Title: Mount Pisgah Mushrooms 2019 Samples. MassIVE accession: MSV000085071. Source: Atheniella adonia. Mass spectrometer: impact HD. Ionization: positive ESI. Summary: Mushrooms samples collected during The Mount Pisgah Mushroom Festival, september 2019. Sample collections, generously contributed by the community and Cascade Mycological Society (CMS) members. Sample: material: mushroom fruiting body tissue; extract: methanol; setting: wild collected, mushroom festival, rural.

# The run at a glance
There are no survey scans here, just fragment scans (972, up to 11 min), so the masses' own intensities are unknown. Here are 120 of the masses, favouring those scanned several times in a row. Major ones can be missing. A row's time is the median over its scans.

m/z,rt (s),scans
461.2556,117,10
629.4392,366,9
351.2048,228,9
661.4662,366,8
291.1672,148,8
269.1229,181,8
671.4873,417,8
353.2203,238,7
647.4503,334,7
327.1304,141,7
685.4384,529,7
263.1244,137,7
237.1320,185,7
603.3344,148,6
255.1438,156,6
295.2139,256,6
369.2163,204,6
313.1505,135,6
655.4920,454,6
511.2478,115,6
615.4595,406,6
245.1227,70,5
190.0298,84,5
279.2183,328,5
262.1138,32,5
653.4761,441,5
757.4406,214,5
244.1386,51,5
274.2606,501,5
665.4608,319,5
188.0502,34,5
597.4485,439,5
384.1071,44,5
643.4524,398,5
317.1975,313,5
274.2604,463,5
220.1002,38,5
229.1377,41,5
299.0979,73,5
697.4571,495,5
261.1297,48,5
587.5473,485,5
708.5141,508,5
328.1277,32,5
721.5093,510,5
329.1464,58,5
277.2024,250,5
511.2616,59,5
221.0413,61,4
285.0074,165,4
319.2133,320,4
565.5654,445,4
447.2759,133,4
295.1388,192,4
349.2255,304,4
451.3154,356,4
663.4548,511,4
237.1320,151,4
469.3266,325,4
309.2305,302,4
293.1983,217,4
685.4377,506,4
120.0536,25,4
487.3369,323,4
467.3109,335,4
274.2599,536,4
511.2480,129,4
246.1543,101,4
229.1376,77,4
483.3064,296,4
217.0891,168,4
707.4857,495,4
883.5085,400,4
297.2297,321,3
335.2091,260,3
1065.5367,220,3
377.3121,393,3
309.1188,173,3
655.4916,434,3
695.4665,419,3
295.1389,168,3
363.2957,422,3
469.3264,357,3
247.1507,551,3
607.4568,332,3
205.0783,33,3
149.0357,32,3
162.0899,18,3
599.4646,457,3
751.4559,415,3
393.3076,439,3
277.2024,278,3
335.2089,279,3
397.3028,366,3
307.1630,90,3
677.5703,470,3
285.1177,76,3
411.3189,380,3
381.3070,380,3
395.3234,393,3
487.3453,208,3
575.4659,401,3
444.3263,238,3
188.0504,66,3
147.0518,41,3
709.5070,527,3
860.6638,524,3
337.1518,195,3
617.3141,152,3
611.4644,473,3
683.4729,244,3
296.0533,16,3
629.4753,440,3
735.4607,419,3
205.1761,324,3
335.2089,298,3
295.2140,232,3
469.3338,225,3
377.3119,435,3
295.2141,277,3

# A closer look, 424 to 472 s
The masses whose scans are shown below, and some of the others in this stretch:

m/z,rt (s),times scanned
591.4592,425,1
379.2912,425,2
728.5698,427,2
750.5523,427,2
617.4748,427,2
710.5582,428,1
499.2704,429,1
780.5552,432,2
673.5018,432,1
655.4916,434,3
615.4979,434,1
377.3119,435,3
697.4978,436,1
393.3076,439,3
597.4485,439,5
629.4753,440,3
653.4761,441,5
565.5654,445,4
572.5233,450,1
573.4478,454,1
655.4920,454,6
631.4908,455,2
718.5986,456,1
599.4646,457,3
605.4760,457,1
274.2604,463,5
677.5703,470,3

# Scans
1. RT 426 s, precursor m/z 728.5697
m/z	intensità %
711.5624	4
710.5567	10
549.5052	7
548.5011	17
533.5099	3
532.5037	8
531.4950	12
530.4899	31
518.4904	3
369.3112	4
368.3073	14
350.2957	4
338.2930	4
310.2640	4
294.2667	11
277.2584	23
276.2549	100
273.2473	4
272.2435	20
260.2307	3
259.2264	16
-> Tentative composition C41H78NO9+. This scan alone may not settle the call.

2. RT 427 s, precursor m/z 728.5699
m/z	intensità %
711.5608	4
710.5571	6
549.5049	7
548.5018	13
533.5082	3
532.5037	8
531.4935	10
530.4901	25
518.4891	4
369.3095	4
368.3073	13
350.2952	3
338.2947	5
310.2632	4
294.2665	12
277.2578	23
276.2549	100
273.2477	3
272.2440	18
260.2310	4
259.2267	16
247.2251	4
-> Tentative composition C41H78NO9+. This scan alone may not settle the call.

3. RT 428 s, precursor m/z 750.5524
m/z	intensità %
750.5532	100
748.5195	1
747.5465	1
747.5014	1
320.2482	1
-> Tentative composition C41H77NNaO9+. This scan alone may not settle the call.

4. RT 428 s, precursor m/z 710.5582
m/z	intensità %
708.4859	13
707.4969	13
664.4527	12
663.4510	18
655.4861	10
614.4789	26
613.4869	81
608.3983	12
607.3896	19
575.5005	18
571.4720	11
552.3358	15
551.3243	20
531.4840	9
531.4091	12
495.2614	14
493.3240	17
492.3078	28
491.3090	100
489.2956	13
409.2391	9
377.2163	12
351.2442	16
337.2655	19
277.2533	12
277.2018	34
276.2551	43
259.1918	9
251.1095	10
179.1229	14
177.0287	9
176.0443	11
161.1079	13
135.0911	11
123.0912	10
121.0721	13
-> Tentative composition C41H76NO8+. This scan alone may not settle the call. Some main peaks are unassigned, so the spectrum may be mixed.

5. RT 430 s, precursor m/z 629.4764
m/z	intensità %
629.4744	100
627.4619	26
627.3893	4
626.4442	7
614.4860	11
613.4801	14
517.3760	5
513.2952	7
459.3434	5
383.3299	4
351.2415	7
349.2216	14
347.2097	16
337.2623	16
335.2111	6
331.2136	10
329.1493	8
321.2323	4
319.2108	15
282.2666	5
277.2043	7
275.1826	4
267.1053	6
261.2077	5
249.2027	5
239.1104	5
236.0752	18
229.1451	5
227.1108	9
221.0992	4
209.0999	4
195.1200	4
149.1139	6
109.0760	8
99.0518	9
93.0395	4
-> Fragments with one fitting formula: 109.0760 C6H9N2+.

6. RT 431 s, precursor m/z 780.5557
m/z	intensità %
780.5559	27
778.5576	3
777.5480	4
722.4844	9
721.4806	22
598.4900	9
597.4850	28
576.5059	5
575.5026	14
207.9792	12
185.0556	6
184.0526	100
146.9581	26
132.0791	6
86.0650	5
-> Tentatively the lipid PC 36:5 (C44H78NO8P, [M+H]+). This scan alone may not settle the call.
Assigned peaks: 575.5026 C37H67O4+; 721.4806 C41H70O8P+ (C3H9N lost); 780.5559 C44H79NO8P+ (precursor)

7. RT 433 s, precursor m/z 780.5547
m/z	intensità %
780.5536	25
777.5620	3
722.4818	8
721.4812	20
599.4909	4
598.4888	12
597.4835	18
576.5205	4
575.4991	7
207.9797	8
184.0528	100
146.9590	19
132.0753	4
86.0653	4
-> Tentatively the lipid PC 36:5 (C44H78NO8P, [M+H]+). This scan alone may not settle the call.
Assigned peaks: 597.4835 C32H70O7P+ (C12H9NO lost); 721.4812 C41H70O8P+ (C3H9N lost); 780.5536 C44H79NO8P+ (precursor)

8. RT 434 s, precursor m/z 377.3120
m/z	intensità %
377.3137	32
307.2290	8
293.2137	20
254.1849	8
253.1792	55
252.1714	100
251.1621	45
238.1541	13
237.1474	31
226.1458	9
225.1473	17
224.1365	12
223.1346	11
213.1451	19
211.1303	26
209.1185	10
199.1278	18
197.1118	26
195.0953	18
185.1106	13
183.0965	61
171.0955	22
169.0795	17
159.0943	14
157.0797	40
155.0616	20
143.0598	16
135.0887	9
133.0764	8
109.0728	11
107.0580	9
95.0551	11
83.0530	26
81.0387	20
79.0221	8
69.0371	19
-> Fragments with one fitting formula: 143.0598 C9H7N2+, 133.0764 C8H9N2+.

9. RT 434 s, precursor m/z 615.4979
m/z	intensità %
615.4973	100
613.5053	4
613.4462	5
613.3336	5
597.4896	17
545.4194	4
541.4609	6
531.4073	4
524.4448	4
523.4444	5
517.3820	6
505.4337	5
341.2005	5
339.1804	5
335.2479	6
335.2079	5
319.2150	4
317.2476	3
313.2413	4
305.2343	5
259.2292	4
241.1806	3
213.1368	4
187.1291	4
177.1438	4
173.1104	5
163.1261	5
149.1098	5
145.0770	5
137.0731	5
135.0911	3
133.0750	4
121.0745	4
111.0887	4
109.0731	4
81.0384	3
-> Tentative composition C39H67O5+.

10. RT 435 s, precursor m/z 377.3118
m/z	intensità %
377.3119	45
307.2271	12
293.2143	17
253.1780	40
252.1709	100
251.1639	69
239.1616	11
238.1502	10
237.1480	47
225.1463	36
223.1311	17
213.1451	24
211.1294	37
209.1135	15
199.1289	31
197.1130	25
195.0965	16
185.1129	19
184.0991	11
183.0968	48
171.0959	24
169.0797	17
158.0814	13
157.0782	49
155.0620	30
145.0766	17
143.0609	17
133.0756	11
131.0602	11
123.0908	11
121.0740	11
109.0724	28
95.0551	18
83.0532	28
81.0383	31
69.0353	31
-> Fragments with one fitting formula: 133.0756 C8H9N2+, 131.0602 C8H7N2+.

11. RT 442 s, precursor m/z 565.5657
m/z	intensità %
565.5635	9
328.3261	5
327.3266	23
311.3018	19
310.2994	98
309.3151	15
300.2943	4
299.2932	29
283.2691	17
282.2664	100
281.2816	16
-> Tentative formulas, best first: C36H73N2O2+, score 0.21.

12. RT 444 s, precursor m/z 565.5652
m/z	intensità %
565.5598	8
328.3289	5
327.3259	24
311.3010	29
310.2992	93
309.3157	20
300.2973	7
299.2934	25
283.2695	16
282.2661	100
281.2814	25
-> Tentative formulas, best first: C36H73N2O2+, score 0.28.

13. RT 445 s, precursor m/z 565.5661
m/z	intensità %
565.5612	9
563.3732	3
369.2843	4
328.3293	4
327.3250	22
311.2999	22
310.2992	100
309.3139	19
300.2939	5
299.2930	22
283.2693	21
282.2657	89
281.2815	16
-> Tentative formulas, best first: C36H73N2O2+, score 0.35.

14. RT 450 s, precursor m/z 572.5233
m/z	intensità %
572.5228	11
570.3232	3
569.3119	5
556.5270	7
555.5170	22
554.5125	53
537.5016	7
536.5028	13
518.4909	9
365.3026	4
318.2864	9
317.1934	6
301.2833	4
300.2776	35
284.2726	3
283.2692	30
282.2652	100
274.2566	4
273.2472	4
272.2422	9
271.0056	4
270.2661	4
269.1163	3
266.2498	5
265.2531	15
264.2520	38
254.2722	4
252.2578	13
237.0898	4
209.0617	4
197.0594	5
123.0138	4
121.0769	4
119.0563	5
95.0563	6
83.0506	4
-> Neutral losses: H2O to 554.5125, 2 H2O to 536.5028.

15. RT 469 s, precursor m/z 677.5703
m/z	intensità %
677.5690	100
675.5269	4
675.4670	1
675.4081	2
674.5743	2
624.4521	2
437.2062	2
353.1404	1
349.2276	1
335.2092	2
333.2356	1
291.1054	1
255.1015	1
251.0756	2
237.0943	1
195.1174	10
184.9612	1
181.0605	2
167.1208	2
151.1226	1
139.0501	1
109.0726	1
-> Fragments with one fitting formula: 151.1226 C9H15N2+, 139.0501 C6H7N2O2+.

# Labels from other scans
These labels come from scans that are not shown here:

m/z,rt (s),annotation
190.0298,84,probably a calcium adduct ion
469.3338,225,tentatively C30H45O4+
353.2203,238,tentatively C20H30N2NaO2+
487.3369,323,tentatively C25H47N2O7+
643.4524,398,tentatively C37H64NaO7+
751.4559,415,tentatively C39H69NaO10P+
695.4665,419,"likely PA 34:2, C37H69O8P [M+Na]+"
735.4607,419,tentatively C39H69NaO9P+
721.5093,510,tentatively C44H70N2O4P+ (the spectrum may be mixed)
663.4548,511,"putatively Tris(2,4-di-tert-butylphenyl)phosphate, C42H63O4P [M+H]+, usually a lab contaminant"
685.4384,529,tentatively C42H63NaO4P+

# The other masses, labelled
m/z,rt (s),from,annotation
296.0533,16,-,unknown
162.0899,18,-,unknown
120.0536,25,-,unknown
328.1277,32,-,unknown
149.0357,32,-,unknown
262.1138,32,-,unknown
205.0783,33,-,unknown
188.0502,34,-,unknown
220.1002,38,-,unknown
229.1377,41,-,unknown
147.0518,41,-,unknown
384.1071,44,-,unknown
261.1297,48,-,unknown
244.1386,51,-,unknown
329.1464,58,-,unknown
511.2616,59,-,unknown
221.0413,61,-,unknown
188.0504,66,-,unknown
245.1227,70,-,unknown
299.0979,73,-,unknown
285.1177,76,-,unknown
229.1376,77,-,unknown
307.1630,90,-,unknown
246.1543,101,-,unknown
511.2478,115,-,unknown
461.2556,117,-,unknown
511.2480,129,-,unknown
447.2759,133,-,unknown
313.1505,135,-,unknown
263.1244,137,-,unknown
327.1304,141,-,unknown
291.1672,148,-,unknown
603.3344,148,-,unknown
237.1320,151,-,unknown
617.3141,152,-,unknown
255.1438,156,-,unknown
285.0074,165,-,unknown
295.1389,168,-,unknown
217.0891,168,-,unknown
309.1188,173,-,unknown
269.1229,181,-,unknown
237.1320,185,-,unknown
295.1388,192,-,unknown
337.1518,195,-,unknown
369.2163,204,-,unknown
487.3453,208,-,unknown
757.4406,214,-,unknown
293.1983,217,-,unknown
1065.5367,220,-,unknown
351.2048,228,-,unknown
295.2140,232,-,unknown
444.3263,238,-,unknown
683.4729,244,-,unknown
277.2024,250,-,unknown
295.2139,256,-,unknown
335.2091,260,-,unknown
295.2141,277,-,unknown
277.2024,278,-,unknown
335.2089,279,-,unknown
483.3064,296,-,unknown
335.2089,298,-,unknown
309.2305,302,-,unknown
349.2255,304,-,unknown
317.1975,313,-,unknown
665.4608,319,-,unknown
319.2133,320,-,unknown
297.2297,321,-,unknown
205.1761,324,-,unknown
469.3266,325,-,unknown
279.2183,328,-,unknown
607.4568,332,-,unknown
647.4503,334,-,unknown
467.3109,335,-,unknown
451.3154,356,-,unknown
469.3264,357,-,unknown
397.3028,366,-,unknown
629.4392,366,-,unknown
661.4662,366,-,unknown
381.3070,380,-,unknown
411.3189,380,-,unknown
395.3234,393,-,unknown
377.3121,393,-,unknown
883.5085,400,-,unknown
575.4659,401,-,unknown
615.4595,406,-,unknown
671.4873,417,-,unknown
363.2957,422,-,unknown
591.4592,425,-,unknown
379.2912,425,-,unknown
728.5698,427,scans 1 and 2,tentatively C41H78NO9+
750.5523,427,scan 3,tentatively C41H77NNaO9+
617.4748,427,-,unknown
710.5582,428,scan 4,tentatively C41H76NO8+ (the spectrum may be mixed)
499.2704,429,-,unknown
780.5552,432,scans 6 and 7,"tentatively PC 36:5, C44H78NO8P [M+H]+"
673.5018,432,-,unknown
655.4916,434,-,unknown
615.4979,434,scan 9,tentatively C39H67O5+
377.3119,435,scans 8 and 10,unknown
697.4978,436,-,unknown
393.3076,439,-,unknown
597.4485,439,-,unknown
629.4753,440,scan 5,unknown
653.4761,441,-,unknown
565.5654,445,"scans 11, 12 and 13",unknown
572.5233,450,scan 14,unknown
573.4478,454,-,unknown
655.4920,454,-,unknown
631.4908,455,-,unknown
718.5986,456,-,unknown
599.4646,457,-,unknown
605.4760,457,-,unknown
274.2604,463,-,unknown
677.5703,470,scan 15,unknown
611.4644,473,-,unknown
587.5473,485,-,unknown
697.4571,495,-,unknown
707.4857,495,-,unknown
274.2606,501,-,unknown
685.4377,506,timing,"probably [M+Na]+ of the molecule that gives 663.4548 (putatively Tris(2,4-di-tert-butylphenyl)phosphate), usually a lab contaminant"
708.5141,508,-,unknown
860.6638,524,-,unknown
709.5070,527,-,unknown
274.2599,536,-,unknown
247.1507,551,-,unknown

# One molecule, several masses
- At 511 s, 2 masses probably come from one molecule, putatively Tris(2,4-di-tert-butylphenyl)phosphate (C42H63O4P), usually a lab contaminant: 663.4548 [M+H]+ and 685.4377 [M+Na]+.